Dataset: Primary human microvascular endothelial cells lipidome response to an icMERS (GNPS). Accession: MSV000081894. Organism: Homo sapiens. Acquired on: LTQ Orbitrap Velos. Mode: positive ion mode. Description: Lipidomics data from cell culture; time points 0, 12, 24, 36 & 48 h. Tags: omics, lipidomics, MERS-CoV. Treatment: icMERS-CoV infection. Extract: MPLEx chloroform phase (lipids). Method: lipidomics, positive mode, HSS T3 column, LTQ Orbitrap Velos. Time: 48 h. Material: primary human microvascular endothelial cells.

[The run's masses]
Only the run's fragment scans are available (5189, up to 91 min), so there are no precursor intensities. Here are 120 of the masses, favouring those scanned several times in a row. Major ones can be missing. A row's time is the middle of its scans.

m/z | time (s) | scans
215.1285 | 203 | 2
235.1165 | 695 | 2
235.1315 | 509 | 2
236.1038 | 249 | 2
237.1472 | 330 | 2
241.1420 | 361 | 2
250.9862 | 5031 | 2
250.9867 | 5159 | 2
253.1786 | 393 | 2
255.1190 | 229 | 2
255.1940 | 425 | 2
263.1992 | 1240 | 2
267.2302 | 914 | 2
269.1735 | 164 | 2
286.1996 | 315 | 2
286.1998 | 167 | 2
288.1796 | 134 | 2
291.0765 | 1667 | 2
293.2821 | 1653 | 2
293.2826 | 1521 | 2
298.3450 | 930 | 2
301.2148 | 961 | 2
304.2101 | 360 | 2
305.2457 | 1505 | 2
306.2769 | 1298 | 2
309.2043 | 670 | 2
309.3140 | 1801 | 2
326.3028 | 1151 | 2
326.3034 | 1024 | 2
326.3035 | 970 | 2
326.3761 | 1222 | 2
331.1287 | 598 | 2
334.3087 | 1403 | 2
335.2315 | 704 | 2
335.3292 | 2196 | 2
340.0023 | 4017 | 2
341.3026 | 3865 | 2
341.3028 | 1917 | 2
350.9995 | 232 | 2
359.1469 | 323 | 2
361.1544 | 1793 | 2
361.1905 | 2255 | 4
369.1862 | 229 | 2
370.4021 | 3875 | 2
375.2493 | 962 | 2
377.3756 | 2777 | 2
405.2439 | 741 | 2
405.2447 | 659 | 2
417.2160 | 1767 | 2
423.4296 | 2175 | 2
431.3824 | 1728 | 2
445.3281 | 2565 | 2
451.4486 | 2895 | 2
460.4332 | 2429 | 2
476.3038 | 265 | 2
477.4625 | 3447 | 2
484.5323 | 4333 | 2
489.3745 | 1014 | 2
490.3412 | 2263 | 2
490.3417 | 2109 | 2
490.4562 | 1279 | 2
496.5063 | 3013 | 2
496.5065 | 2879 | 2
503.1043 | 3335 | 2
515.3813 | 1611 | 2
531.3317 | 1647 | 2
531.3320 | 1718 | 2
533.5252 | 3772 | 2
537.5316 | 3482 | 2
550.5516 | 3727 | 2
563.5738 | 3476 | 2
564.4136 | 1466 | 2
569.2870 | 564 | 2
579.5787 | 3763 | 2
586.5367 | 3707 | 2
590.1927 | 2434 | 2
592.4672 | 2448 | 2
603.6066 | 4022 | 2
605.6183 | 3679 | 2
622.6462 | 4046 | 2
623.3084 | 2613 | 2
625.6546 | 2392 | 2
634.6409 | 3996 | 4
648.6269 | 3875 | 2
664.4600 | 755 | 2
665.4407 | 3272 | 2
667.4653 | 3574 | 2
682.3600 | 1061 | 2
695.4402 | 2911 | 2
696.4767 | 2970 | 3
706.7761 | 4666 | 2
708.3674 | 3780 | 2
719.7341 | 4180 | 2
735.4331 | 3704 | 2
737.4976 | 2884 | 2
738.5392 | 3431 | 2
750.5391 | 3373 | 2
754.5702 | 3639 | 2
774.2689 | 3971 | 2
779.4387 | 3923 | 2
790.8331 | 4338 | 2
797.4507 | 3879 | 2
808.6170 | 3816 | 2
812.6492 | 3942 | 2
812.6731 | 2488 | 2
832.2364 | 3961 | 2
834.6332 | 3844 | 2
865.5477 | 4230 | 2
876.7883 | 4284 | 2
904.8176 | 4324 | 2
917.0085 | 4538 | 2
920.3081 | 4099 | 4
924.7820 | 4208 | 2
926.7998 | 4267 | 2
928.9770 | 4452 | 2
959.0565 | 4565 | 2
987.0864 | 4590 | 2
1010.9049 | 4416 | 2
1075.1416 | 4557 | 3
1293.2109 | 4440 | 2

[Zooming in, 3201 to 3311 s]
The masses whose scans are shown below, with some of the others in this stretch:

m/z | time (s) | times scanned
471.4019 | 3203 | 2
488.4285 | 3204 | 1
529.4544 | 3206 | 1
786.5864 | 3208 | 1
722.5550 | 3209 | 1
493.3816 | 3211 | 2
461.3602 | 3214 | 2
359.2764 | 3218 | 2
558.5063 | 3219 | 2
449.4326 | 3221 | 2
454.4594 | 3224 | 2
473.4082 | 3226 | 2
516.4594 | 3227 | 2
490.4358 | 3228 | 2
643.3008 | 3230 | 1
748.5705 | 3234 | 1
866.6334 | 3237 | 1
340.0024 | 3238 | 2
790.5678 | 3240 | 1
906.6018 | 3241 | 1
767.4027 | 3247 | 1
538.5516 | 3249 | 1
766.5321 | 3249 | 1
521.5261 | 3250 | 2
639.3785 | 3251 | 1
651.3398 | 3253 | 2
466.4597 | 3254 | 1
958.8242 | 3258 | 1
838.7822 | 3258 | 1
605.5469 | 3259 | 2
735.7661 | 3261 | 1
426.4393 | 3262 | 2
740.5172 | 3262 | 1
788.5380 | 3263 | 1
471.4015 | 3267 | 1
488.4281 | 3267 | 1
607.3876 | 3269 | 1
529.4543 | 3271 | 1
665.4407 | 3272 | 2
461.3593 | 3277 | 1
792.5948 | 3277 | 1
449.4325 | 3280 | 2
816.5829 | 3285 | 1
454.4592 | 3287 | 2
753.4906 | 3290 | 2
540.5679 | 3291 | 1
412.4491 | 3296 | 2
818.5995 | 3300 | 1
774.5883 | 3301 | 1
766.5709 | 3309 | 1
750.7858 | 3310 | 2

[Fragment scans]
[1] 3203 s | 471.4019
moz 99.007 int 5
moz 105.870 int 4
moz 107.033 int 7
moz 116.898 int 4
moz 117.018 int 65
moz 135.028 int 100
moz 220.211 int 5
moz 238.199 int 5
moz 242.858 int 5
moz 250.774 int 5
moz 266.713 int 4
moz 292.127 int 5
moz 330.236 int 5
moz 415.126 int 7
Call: C28H55O5+; most likely C28H54O5 as [M+H]+. No structure assigned. Estimated probability 0.92.
Chance of each structure for C28H54O5 [M+H]+: didodecyl 2-hydroxybutanedioate, CCCCCCCCCCCCOC(=O)CC(O)C(=O)OCCCCCCCCCCCC 0.16 | bis(2-butyloctyl) 2-hydroxybutanedioate, CCCCCCC(CCCC)COC(=O)CC(O)C(=O)OCC(CCCC)CCCCCC 0.05 | bis(10-methylundecyl) 2-hydroxybutanedioate, CC(C)CCCCCCCCCOC(=O)CC(O)C(=O)OCCCCCCCCCC(C)C 0.04 | bis(4-butyloctyl) 2-hydroxybutanedioate, CCCCC(CCCC)CCCOC(=O)CC(O)C(=O)OCCCC(CCCC)CCCC 0.04 | something else 0.71
Annotated peaks: 135.028 C4H7O5+ | 117.018 C4H5O4+ | 107.033 C3H7O4+ | 99.007 C4H3O3+

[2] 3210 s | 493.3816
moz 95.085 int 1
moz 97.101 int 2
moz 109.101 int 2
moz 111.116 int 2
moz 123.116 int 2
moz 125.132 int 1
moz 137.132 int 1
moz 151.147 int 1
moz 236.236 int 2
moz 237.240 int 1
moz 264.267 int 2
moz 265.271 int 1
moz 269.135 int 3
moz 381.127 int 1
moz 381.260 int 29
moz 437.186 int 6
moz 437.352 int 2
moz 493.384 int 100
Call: C28H54NaO5+; most likely C28H54O5 as [M+Na]+. No structure assigned. Estimated probability 0.91.
Chance of each structure for C28H54O5 [M+Na]+: dioctyl 2-(8-hydroxyoctyl)-2-methylpropanedioate, CCCCCCCCOC(=O)C(C)(CCCCCCCCO)C(=O)OCCCCCCCC 0.05 | 2-ethylhexyl 6-[6-(2-ethylhexoxy)-6-oxohexoxy]hexanoate, CCCCC(CC)COC(=O)CCCCCOCCCCCC(=O)OCC(CC)CCCC 0.05 | something else 0.90
Annotated peaks: 493.384 C28H54NaO5+ precursor | 381.260 C20H38NaO5+ loss of C8H16 | 269.135 C12H22NaO5+ | 151.147 C11H19+ | 123.116 C9H15+ | 111.116 C8H15+ | 109.101 C8H13+ | 97.101 C7H13+ | 95.085 C7H11+

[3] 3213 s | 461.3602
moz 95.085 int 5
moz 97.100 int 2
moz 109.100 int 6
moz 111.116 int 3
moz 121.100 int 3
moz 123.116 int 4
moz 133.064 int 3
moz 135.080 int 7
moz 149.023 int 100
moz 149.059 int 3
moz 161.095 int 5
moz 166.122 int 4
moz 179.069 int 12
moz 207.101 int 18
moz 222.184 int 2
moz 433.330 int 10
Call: The ion is C29H49O4+. Estimated probability 0.96.
Annotated peaks: 433.330 C27H45O4+ loss of C2H4 | 207.101 C12H15O3+ | 179.069 C10H11O3+ | 161.095 C11H13O+ | 149.023 C8H5O3+ | 135.080 C9H11O+ | 109.100 C8H13+ | 95.085 C7H11+

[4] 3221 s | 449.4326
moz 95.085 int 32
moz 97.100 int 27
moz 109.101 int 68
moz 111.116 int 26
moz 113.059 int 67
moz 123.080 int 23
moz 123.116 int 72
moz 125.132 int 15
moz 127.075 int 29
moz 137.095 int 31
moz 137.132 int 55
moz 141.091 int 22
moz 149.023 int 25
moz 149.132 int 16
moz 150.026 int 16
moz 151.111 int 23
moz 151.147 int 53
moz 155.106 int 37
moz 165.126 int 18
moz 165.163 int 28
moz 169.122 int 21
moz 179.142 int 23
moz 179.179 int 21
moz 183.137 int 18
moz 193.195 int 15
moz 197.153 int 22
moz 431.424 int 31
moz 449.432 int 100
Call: Precursor ion composition C30H57O2+; no structure assigned.
Annotated peaks: 449.432 C30H57O2+ precursor | 431.424 C30H55O+ loss of H2O | 197.153 C12H21O2+ | 193.195 C14H25+ | 183.137 C11H19O2+ | 179.179 C13H23+ | 179.142 C12H19O+ | 169.122 C10H17O2+ | 165.163 C12H21+ | 165.126 C11H17O+ | 155.106 C9H15O2+ | 151.147 C11H19+ | 151.111 C10H15O+ | 149.132 C11H17+ | 141.091 C8H13O2+ | 137.132 C10H17+ | 137.095 C9H13O+ | 127.075 C7H11O2+ | 125.132 C9H17+ | 123.116 C9H15+ | 123.080 C8H11O+ | 113.059 C6H9O2+ | 111.116 C8H15+ | 109.101 C8H13+ | 97.100 C7H13+ | 95.085 C7H11+

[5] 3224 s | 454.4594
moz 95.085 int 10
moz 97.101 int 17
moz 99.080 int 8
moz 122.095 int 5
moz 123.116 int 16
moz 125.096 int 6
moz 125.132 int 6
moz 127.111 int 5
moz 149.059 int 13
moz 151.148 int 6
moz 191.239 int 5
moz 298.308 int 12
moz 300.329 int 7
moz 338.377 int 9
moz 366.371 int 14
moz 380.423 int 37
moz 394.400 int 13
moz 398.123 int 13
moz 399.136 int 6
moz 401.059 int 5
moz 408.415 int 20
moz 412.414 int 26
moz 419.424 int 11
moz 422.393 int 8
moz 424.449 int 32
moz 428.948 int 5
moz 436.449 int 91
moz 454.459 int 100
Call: The ion is C29H60NO2+. Estimated probability 0.99.
Annotated peaks: 454.459 C29H60NO2+ precursor | 436.449 C29H58NO+ loss of H2O | 424.449 C28H58NO+ loss of CH2O | 419.424 C29H55O+ loss of H2O + NH3 | 412.414 C26H54NO2+ loss of C3H6 | 380.423 C26H54N+ loss of C3H6O2 | 366.371 C24H48NO+ loss of C5H12O | 338.377 C23H48N+ loss of C6H12O2 | 298.308 C19H40NO+ loss of C10H20O | 151.148 C11H19+ | 127.111 C8H15O+ | 125.132 C9H17+ | 125.096 C8H13O+ | 123.116 C9H15+ | 122.095 C8H12N+ | 99.080 C6H11O+ | 97.101 C7H13+ | 95.085 C7H11+

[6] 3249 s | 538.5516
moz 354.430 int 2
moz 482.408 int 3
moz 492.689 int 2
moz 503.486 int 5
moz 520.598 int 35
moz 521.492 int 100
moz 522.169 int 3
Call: Best ion formula, uncertain: C35H72NO2+. This scan alone may not settle the call.

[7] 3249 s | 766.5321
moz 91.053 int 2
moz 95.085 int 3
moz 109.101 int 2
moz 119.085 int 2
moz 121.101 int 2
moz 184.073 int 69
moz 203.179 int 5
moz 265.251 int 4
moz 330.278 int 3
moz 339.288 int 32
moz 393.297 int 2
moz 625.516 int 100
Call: The ion is C43H77NO8P+. Estimated probability 1.00.
Annotated peaks: 625.516 C41H69O4+ loss of C2H8NO4P | 339.288 C21H39O3+ | 265.251 C18H33O+ | 203.179 C15H23+ | 184.073 C5H15NO4P+

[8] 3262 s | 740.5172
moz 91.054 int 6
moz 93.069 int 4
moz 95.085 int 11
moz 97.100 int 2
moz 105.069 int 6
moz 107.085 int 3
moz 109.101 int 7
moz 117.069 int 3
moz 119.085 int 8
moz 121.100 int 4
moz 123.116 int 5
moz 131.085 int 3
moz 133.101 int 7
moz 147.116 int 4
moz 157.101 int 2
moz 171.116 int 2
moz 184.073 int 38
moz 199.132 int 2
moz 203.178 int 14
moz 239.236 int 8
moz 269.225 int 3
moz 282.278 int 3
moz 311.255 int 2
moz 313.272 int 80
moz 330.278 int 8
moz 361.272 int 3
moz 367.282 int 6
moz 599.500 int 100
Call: The ion is C41H75NO8P+. Estimated probability 1.00.
Annotated peaks: 599.500 C39H67O4+ loss of C2H8NO4P | 367.282 C22H39O4+ | 330.278 C22H36NO+ | 313.272 C19H37O3+ | 239.236 C16H31O+ | 203.178 C15H23+ | 184.073 C5H15NO4P+ | 133.101 C10H13+ | 123.116 C9H15+ | 121.100 C9H13+ | 119.085 C9H11+ | 109.101 C8H13+ | 105.069 C8H9+ | 95.085 C7H11+ | 91.054 C7H7+

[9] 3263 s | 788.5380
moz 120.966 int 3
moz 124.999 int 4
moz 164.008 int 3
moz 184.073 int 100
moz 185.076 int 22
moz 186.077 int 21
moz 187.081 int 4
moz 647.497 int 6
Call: Lipid PS 36:2 (C42H78NO10P, [M+H]+); chains and positions are not fixed. Estimated probability 0.90.
Annotated peaks: 647.497 C36H72O7P+ loss of C6H7NO3 | 184.073 C5H15NO4P+ | 124.999 C2H6O4P+

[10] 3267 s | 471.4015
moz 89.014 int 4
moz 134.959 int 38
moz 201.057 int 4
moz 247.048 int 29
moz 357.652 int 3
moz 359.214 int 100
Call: Best ion formula, uncertain: C28H55O5+. This ion alone may not settle the call. Much of the strong signal is not assigned to this ion.

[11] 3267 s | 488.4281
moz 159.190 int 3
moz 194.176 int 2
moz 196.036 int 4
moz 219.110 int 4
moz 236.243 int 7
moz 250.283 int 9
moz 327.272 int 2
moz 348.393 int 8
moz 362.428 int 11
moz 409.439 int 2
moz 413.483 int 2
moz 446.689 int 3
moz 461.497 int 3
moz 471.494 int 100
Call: Best ion formula, uncertain: C28H58NO5+. This ion alone may not settle the call. Much of the strong signal is not assigned to this ion.

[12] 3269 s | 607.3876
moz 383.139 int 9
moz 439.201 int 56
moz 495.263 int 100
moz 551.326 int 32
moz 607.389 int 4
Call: C38H56O4P+; most likely C38H55O4P as [M+H]+. No structure assigned. Estimated probability 0.88. Class: Organic phosphoric acids and derivatives.
Chance of each structure for C38H55O4P [M+H]+: CC(C)(C)c1ccc(OP(=O)(Oc2ccc(C(C)(C)C)cc2C(C)(C)C)Oc2ccc(C(C)(C)C)cc2C(C)(C)C)cc1 (in silico) 0.16 | (2-tert-butylphenyl) bis(2,4-ditert-butylphenyl) phosphate, CC(C)(C)c1ccc(OP(=O)(Oc2ccccc2C(C)(C)C)Oc2ccc(C(C)(C)C)cc2C(C)(C)C)c(C(C)(C)C)c1 0.04 | something else 0.80
Annotated peaks: 607.389 C38H56O4P+ precursor | 551.326 C34H48O4P+ loss of C4H8 | 495.263 C30H40O4P+ loss of C8H16 | 439.201 C26H32O4P+ loss of C12H24 | 383.139 C22H24O4P+

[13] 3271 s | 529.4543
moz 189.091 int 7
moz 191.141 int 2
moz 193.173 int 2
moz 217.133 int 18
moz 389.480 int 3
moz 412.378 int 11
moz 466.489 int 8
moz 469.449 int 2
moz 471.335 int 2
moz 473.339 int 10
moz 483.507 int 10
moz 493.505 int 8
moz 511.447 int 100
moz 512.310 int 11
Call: Tentative formulas, best first: C30H61N2O5+, score 0.82. Top candidate: [M+H]+ of C30H60N2O5. Under C30H61N2O5+: peaks explained: 511.447 C30H59N2O4+, 412.378 C25H50NO3+, 217.133 C13H17N2O+. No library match.

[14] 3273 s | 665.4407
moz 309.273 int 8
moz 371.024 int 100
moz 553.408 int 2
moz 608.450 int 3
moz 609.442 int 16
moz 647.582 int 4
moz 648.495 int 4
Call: Best ion formula, uncertain: C39H58FN4O4+. This scan alone may not settle the call. Much of the strong signal is not assigned to this ion.

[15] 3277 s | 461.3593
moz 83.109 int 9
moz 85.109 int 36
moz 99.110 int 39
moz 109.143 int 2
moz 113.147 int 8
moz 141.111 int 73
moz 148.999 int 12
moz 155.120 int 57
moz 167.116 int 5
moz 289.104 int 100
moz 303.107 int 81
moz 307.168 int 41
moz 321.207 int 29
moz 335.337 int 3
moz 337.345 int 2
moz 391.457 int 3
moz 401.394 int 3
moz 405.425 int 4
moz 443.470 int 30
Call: The ion is C29H49O4+. This scan alone may not settle the call. Much of the strong signal is not assigned to this ion.

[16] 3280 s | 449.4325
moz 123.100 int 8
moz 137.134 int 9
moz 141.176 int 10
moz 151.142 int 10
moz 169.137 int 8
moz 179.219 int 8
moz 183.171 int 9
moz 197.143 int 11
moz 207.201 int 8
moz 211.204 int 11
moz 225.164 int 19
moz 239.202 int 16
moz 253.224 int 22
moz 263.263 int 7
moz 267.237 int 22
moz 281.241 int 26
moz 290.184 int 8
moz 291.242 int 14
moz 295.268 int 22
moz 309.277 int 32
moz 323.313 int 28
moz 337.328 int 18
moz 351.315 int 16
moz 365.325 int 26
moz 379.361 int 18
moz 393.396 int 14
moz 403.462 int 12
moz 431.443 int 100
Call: Best ion formula, uncertain: C30H57O2+. This scan alone may not settle the call. Much of the strong signal is not assigned to this ion.

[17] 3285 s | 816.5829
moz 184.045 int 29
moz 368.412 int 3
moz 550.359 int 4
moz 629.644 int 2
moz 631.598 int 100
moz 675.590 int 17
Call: Best ion formula, uncertain: C46H84NNaO7P+. This ion alone may not settle the call. Estimated probability 0.70.
Annotated peaks: 550.359 C29H54NNaO5P+

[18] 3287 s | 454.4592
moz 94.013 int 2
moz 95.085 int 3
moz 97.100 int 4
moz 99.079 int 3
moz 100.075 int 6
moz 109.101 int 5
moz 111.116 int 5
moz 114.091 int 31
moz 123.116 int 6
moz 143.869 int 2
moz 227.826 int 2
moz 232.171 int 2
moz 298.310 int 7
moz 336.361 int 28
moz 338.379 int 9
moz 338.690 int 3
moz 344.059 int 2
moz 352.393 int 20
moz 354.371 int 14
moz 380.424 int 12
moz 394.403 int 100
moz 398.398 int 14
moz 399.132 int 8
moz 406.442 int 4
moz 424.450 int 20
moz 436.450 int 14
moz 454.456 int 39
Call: The ion is C29H60NO2+. Estimated probability 0.99.
Annotated peaks: 454.456 C29H60NO2+ precursor | 436.450 C29H58NO+ loss of H2O | 424.450 C28H58NO+ loss of CH2O | 398.398 C25H52NO2+ loss of C4H8 | 394.403 C26H52NO+ loss of C3H8O | 380.424 C26H54N+ loss of C3H6O2 | 354.371 C23H48NO+ loss of C6H12O | 352.393 C24H50N+ loss of C5H10O2 | 336.361 C23H46N+ loss of C6H14O2 | 298.310 C19H40NO+ loss of C10H20O | 123.116 C9H15+ | 114.091 C6H12NO+ | 111.116 C8H15+ | 109.101 C8H13+ | 100.075 C5H10NO+

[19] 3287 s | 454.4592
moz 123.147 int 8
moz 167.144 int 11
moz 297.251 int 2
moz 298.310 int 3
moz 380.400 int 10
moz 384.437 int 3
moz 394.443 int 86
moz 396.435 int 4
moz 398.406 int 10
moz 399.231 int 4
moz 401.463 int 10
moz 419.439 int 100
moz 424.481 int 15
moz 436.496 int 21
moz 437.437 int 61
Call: Best ion formula, uncertain: C29H60NO2+.

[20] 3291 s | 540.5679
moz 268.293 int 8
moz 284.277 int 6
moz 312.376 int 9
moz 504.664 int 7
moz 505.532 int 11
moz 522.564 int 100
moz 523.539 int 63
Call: Reads as inorganic or metal-containing ion. Estimated probability 0.65.

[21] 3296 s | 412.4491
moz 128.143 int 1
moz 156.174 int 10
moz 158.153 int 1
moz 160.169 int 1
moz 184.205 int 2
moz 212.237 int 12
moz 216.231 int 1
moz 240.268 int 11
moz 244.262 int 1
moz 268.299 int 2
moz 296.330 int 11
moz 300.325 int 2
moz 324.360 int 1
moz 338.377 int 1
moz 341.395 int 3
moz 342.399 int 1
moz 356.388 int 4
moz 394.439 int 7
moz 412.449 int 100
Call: C27H58NO+; most likely C27H57NO as [M+H]+. No structure assigned. Estimated probability 0.87.
Annotated peaks: 412.449 C27H58NO+ precursor | 394.439 C27H56N+ loss of H2O | 356.388 C23H50NO+ loss of C4H8 | 338.377 C23H48N+ loss of C4H10O | 324.360 C22H46N+ loss of C5H12O | 300.325 C19H42NO+ loss of C8H16 | 296.330 C20H42N+ loss of C7H16O | 268.299 C18H38N+ loss of C9H20O | 244.262 C15H34NO+ loss of C12H24 | 240.268 C16H34N+ loss of C11H24O | 216.231 C13H30NO+ loss of C14H28 | 212.237 C14H30N+ | 184.205 C12H26N+ | 160.169 C9H22NO+ | 158.153 C9H20NO+ | 156.174 C10H22N+ | 128.143 C8H18N+

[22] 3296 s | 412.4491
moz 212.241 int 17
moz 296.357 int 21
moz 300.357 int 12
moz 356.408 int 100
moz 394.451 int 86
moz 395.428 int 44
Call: Best ion formula, uncertain: C27H58NO+.

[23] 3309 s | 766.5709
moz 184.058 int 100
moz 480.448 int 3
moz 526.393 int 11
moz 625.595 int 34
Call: Best ion formula, uncertain: C44H81NO7P+.

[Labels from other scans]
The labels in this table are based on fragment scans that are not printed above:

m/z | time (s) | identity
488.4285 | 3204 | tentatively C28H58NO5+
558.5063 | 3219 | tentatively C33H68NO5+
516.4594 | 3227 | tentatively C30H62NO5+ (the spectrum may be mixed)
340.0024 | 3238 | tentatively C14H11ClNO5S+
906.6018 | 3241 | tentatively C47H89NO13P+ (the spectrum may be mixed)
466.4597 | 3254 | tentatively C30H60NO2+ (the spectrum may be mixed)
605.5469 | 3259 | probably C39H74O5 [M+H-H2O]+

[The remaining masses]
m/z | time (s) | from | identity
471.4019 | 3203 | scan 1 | probably C28H54O5 [M+H]+
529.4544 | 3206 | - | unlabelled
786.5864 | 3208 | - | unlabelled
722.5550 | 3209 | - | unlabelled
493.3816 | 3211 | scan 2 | probably C28H54O5 [M+Na]+
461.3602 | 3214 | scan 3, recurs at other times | C29H49O4+ (perhaps background, or a peak's tail)
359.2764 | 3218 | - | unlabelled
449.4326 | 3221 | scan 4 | C30H57O2+
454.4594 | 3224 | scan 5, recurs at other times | C29H60NO2+ (perhaps background, or a peak's tail)
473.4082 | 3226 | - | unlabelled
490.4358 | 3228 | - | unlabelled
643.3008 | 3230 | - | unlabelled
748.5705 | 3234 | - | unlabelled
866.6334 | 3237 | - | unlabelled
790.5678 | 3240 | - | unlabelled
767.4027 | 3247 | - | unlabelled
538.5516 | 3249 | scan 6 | tentatively C35H72NO2+
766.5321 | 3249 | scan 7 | C43H77NO8P+
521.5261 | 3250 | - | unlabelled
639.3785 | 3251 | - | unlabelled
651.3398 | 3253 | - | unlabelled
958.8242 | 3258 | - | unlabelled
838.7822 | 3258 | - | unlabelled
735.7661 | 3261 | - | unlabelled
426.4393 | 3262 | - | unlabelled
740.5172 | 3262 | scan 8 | C41H75NO8P+
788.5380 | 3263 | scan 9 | PS 36:2, C42H78NO10P [M+H]+
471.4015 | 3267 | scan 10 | tentatively C28H55O5+ (the spectrum may be mixed)
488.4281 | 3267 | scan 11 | tentatively C28H58NO5+ (the spectrum may be mixed)
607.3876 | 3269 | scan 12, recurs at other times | probably C38H55O4P [M+H]+ (perhaps background, or a peak's tail)
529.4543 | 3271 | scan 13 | unlabelled
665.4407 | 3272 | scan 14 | tentatively C39H58FN4O4+ (the spectrum may be mixed)
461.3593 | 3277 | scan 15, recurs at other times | probably C29H49O4+ (the spectrum may be mixed) (perhaps background, or a peak's tail)
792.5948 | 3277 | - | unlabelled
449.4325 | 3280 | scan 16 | tentatively C30H57O2+ (the spectrum may be mixed)
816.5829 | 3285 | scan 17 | tentatively C46H84NNaO7P+
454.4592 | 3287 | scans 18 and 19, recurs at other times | C29H60NO2+ (perhaps background, or a peak's tail)
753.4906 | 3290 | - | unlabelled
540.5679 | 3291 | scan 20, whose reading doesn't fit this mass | unlabelled
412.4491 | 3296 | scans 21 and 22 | probably C27H57NO [M+H]+
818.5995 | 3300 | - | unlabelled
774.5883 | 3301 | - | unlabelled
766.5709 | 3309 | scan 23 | tentatively C44H81NO7P+
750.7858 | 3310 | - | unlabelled